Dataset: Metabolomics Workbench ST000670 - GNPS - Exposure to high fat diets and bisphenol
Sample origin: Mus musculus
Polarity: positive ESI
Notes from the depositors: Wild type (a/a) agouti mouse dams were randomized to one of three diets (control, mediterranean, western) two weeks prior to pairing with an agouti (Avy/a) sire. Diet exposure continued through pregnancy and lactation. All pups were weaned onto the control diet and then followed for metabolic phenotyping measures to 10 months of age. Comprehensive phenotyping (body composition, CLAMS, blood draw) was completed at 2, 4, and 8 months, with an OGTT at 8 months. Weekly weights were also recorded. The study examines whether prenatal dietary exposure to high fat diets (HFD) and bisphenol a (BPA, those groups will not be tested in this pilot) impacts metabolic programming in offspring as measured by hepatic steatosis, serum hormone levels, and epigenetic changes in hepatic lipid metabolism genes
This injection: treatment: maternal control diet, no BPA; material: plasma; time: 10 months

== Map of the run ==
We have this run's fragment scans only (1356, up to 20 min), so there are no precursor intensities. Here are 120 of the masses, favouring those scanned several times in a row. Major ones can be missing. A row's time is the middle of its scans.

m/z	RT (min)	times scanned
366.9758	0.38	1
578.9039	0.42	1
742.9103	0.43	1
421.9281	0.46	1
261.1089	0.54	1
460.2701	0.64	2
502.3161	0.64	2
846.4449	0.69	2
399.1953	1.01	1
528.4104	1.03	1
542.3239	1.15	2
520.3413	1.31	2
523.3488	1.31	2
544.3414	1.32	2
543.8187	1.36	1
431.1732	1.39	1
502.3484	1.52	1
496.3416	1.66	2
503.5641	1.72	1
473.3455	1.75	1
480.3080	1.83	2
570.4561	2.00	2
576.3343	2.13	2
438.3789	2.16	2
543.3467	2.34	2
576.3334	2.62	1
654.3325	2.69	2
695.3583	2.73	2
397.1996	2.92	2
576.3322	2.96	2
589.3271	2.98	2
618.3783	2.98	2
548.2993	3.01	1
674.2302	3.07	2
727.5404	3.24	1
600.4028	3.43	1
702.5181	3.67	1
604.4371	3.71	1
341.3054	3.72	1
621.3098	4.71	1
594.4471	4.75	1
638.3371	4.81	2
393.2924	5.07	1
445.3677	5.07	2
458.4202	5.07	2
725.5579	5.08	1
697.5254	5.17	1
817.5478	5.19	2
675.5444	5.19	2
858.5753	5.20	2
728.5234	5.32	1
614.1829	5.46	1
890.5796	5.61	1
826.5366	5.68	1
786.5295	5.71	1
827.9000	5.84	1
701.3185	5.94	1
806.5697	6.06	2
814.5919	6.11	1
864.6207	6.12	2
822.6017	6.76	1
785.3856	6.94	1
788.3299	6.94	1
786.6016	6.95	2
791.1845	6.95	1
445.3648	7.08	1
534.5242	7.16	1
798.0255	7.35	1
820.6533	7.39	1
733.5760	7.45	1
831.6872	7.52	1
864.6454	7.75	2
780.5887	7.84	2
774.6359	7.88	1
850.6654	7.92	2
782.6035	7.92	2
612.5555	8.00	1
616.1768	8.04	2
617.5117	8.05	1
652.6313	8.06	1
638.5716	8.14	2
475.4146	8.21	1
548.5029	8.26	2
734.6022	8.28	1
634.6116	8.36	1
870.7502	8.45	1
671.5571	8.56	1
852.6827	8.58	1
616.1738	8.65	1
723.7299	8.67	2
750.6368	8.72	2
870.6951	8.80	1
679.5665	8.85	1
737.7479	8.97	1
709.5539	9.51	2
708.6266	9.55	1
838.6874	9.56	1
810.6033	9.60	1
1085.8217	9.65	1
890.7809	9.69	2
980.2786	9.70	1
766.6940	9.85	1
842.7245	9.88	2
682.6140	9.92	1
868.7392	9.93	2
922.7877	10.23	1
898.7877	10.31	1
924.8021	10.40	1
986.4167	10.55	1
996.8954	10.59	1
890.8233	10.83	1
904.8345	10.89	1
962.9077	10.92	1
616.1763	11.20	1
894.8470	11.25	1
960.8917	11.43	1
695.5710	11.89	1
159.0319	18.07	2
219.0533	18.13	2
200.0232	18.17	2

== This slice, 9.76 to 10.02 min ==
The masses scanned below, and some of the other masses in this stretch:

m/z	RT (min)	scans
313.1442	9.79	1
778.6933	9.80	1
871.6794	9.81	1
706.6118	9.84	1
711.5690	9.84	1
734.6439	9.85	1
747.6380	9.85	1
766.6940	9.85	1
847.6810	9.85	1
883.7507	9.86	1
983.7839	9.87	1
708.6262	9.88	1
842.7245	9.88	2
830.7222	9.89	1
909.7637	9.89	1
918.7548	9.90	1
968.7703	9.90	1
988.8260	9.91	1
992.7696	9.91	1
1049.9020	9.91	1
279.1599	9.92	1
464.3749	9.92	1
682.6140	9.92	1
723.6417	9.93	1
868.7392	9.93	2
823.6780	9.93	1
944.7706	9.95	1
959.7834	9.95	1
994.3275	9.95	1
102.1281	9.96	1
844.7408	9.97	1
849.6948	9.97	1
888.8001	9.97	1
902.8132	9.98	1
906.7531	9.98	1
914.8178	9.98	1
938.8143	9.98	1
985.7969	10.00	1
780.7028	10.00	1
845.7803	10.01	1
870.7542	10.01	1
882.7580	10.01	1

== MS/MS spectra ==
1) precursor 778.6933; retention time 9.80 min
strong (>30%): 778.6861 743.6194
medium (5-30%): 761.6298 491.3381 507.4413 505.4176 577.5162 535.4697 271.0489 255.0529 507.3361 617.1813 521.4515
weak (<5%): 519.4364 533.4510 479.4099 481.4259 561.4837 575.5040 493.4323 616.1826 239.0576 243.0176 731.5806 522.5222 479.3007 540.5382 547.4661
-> Composition C48H92NO6+; not identified further. This scan alone may not settle the call.

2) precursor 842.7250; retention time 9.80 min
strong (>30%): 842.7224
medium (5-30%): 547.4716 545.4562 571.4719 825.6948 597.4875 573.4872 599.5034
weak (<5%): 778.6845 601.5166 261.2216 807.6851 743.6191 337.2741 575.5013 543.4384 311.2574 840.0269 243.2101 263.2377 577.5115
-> Lipid: TG 50:5 (C53H92O6, [M+NH4]+).
Fragment ions:
  m/z 243.2101 C18H27+
  m/z 261.2216 C18H29O+
  m/z 311.2574 C19H35O3+
  m/z 337.2741 C21H37O3+
  m/z 543.4384 C35H59O4+
  m/z 545.4562 C35H61O4+
  m/z 547.4716 C35H63O4+
  m/z 571.4719 C37H63O4+
  m/z 573.4872 C37H65O4+
  m/z 575.5013 C37H67O4+
  m/z 597.4875 C39H65O4+
  m/z 599.5034 C39H67O4+
  m/z 601.5166 C39H69O4+
  m/z 743.6191 C47H83O6+ (loss of C6H13N)
  m/z 807.6851 C53H91O5+ (loss of H2O + NH3)
  m/z 825.6948 C53H93O6+ (loss of NH3)
  m/z 842.7224 precursor

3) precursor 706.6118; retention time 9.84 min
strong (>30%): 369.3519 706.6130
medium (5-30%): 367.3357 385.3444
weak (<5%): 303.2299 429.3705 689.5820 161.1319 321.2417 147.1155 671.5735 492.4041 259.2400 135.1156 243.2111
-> Lipid CE 20:4;O (C47H76O3, [M+NH4]+); chains and positions are not fixed.
Fragment ions:
  m/z 303.2299 C20H31O2+
  m/z 367.3357 C27H43+
  m/z 369.3519 C27H45+
  m/z 385.3444 C27H45O+
  m/z 429.3705 C29H49O2+
  m/z 689.5820 C47H77O3+ (loss of NH3)
  m/z 706.6130 precursor

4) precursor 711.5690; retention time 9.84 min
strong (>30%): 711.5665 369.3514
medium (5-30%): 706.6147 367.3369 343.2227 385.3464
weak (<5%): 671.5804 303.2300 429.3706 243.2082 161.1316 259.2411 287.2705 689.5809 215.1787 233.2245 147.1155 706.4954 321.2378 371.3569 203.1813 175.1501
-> Elutes with scan 3, and the two masses fit one molecule, C47H76O3, as [M+NH4]+ there and [M+Na]+ here. Likely the lipid CE 20:4;O (C47H76O3, [M+Na]+).
Fragment ions:
  m/z 343.2227 C20H32NaO3+
  m/z 367.3369 C27H43+
  m/z 711.5665 precursor

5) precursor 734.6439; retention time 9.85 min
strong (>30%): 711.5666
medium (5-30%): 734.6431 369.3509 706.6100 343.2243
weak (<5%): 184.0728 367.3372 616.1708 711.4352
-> Ion formula probably C49H84NO3+. Some main peaks are unassigned, so the spectrum may be mixed.

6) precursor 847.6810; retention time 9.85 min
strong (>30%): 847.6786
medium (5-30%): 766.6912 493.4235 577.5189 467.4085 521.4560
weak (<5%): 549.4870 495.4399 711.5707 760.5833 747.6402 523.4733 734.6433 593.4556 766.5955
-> Appears at about the same time as scan 2, and the two masses fit one molecule, C53H92O6, as [M+NH4]+ there and [M+Na]+ here. That would make the ion C53H92NaO6+.

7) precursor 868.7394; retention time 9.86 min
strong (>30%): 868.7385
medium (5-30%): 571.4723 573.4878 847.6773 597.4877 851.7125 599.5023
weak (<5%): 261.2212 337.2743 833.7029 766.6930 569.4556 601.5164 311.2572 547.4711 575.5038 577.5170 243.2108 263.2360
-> Level 3: TG 52:6 | C55H94O6 | [M+NH4]+.
Fragment ions:
  m/z 261.2212 C18H29O+
  m/z 311.2572 C19H35O3+
  m/z 337.2743 C21H37O3+
  m/z 547.4711 C35H63O4+
  m/z 569.4556 C37H61O4+
  m/z 571.4723 C37H63O4+
  m/z 573.4878 C37H65O4+
  m/z 597.4877 C39H65O4+
  m/z 599.5023 C39H67O4+
  m/z 601.5164 C39H69O4+
  m/z 833.7029 C55H93O5+ (loss of H2O + NH3)
  m/z 851.7125 C55H95O6+ (loss of NH3)
  m/z 868.7385 precursor

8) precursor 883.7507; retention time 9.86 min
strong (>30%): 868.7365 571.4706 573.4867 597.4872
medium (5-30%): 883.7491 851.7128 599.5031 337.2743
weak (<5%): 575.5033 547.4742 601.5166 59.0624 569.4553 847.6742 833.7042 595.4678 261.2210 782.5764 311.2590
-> Composition C55H99N2O6+; not identified further. This ion alone may not settle the call.
Fragment ions:
  m/z 337.2743 C21H37O3+
  m/z 883.7491 precursor

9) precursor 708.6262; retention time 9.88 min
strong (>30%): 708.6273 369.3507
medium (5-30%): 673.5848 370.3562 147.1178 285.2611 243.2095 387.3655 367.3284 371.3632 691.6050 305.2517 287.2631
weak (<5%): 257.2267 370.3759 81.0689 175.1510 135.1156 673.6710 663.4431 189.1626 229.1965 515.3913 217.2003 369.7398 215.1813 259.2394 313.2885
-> Likely formula C47H78O3 ([M+NH4]+, ion C47H82NO3+).
Fragment ions:
  m/z 81.0689 C6H9+
  m/z 135.1156 C10H15+
  m/z 147.1178 C11H15+
  m/z 189.1626 C14H21+
  m/z 229.1965 C17H25+
  m/z 243.2095 C18H27+
  m/z 257.2267 C19H29+
  m/z 369.3507 C27H45+
  m/z 387.3655 C27H47O+
  m/z 691.6050 C47H79O3+ (loss of NH3)
  m/z 708.6273 precursor

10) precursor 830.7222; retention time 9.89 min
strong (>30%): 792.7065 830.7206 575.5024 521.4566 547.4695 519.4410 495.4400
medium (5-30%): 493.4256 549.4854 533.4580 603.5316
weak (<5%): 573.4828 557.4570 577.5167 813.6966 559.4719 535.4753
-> Composition C52H96NO6+; not identified further.
Fragment ions:
  m/z 493.4256 C31H57O4+
  m/z 495.4400 C31H59O4+
  m/z 519.4410 C33H59O4+
  m/z 521.4566 C33H61O4+
  m/z 533.4580 C34H61O4+
  m/z 547.4695 C35H63O4+
  m/z 549.4854 C35H65O4+
  m/z 557.4570 C36H61O4+
  m/z 575.5024 C37H67O4+
  m/z 577.5167 C37H69O4+
  m/z 603.5316 C39H71O4+
  m/z 792.7065 C49H94NO6+ (loss of C3H2)
  m/z 830.7206 precursor

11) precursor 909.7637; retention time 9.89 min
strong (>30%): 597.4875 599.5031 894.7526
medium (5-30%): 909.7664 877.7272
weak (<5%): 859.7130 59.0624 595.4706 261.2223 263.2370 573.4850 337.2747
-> Composition C57H101N2O6+; not identified further. This ion alone may not settle the call.

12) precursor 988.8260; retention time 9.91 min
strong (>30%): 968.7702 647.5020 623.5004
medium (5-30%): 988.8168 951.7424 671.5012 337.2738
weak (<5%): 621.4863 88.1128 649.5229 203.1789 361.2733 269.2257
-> Ion formula probably C64H110NO6+. Some main peaks are unassigned, so the spectrum may be mixed.

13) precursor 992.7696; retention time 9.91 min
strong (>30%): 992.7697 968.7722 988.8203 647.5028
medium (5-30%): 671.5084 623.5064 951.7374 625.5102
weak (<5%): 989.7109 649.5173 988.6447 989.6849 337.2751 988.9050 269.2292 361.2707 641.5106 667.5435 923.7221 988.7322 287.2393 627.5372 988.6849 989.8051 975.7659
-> Composition C65H102NO6+; not identified further.

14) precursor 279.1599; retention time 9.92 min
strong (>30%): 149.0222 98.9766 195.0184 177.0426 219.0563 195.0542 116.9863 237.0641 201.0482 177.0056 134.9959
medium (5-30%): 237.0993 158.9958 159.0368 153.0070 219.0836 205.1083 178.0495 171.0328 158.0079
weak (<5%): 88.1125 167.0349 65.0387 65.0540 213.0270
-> Likely formula C16H22O4 ([M+H]+, ion C16H23O4+). Some main peaks are unassigned, so the spectrum may be mixed.

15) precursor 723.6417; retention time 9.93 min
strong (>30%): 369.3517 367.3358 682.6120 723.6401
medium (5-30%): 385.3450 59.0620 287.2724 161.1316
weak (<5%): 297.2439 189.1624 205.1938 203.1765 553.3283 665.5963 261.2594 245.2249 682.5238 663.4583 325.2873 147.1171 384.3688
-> Ion formula probably C47H83N2O3+. This ion alone may not settle the call.
Fragment ions:
  m/z 161.1316 C12H17+
  m/z 287.2724 C21H35+
  m/z 367.3358 C27H43+
  m/z 369.3517 C27H45+
  m/z 682.6120 C45H80NO3+ (loss of C2H3N)
  m/z 723.6401 precursor

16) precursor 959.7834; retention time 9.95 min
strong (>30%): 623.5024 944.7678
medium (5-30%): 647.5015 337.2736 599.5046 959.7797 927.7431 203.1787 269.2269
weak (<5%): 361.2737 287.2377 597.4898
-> Ion formula probably C61H103N2O6+. This ion alone may not settle the call.
Fragment ions:
  m/z 203.1787 C15H23+
  m/z 269.2269 C20H29+
  m/z 337.2736 C21H37O3+
  m/z 959.7797 precursor

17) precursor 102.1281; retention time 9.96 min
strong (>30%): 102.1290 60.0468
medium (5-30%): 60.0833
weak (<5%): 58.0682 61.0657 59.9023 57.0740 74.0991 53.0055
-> Ion formula probably C6H16N+.

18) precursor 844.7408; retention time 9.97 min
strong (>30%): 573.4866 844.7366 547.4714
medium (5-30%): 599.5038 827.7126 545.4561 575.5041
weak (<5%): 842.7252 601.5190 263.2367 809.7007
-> Level 3: TG 50:4 | C53H94O6 | [M+NH4]+. Sum composition; the individual chains are not resolved.
Fragment ions:
  m/z 545.4561 C35H61O4+
  m/z 547.4714 C35H63O4+
  m/z 573.4866 C37H65O4+
  m/z 575.5041 C37H67O4+
  m/z 599.5038 C39H67O4+
  m/z 827.7126 C53H95O6+ (loss of NH3)
  m/z 844.7366 precursor

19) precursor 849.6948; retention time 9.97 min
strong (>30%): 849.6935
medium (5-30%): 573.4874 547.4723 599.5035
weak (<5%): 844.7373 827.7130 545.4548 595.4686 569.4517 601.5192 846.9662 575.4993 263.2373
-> Appears at about the same time as scan 18, and the two masses fit one molecule, C53H94O6, as [M+NH4]+ there and [M+Na]+ here. The ion is then C53H94NaO6+.

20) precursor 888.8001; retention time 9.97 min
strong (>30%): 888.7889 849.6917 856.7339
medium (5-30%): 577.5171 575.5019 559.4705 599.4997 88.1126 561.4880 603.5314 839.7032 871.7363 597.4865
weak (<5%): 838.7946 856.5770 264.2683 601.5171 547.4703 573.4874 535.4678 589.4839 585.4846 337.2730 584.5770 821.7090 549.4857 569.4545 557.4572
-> Ion formula probably C56H106NO6+.

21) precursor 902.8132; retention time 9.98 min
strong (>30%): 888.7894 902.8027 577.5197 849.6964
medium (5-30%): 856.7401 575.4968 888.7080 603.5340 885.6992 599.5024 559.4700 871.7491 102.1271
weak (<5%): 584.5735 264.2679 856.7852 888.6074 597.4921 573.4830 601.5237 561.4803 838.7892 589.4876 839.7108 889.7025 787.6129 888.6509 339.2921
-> Ion formula probably C57H108NO6+.

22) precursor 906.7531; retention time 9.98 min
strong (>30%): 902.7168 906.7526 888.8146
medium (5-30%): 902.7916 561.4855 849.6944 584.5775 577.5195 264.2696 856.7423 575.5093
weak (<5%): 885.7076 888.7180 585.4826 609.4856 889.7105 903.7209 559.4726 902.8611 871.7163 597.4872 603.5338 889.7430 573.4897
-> Ion formula probably C58H100NO6+. Some main peaks are unassigned, so the spectrum may be mixed.

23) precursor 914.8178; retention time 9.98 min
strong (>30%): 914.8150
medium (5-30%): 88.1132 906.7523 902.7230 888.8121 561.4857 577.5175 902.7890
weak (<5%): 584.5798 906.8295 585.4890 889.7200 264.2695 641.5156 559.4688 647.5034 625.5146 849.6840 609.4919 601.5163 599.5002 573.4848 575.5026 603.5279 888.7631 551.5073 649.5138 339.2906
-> Ion formula probably C58H108NO6+.
Fragment ions:
  m/z 264.2695 C18H34N+
  m/z 559.4688 C36H63O4+
  m/z 561.4857 C36H65O4+
  m/z 577.5175 C37H69O4+
  m/z 584.5798 C40H74NO+
  m/z 585.4890 C38H65O4+
  m/z 599.5002 C39H67O4+
  m/z 601.5163 C39H69O4+
  m/z 914.8150 precursor

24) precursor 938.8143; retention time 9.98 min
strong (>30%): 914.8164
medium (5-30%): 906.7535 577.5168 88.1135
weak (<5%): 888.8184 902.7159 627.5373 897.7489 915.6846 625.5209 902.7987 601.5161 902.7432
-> Ion formula probably C60H108NO6+.

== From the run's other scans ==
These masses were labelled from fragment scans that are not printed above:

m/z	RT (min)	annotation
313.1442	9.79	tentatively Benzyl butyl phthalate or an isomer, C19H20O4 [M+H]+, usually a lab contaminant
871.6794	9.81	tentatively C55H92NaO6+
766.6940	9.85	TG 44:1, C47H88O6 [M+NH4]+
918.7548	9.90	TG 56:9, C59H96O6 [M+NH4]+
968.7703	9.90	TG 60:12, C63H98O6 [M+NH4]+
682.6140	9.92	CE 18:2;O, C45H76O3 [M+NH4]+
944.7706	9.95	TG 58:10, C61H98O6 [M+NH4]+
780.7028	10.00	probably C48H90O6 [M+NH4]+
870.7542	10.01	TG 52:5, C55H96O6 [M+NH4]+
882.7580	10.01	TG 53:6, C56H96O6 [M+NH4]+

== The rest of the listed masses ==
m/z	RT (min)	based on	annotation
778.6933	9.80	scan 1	probably C48H92NO6+
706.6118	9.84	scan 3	CE 20:4;O, C47H76O3 [M+NH4]+
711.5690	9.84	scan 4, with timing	probably [M+Na]+ of the molecule that gives 706.6118 (CE 20:4;O)
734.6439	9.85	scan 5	tentatively C49H84NO3+ (the spectrum may be mixed)
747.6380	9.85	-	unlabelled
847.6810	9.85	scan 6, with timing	probably [M+Na]+ of the molecule that gives 842.7245 (TG 50:5)
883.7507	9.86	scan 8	probably C55H99N2O6+
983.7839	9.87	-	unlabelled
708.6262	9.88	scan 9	probably C47H78O3 [M+NH4]+
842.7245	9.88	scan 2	TG 50:5, C53H92O6 [M+NH4]+
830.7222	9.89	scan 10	C52H96NO6+
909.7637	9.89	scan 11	probably C57H101N2O6+
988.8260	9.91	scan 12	tentatively C64H110NO6+ (the spectrum may be mixed)
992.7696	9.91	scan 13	probably C65H102NO6+
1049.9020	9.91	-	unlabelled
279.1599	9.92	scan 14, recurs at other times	probably C16H22O4 [M+H]+ (the spectrum may be mixed) (perhaps background, or a peak's tail)
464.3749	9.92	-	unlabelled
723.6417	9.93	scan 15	tentatively C47H83N2O3+
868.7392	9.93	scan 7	TG 52:6, C55H94O6 [M+NH4]+
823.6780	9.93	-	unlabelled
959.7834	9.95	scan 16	tentatively C61H103N2O6+
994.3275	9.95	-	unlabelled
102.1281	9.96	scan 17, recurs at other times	tentatively C6H16N+ (perhaps background, or a peak's tail)
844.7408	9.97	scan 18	TG 50:4, C53H94O6 [M+NH4]+
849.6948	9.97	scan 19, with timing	probably [M+Na]+ of the molecule that gives 844.7408 (TG 50:4)
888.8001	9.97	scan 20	tentatively C56H106NO6+
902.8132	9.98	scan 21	tentatively C57H108NO6+
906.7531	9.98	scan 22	tentatively C58H100NO6+ (the spectrum may be mixed)
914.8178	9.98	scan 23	tentatively C58H108NO6+
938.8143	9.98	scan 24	tentatively C60H108NO6+
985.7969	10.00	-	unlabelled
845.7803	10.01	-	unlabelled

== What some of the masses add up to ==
- At 9.84 min, 2 masses probably come from one molecule, CE 20:4;O (C47H76O3): 706.6118 [M+NH4]+ and 711.5690 [M+Na]+.
- At 9.88 min, 2 masses probably come from one molecule, TG 50:5 (C53H92O6): 842.7245 [M+NH4]+ and 847.6810 [M+Na]+.
- At 9.97 min, 2 masses probably come from one molecule, TG 50:4 (C53H94O6): 844.7408 [M+NH4]+ and 849.6948 [M+Na]+.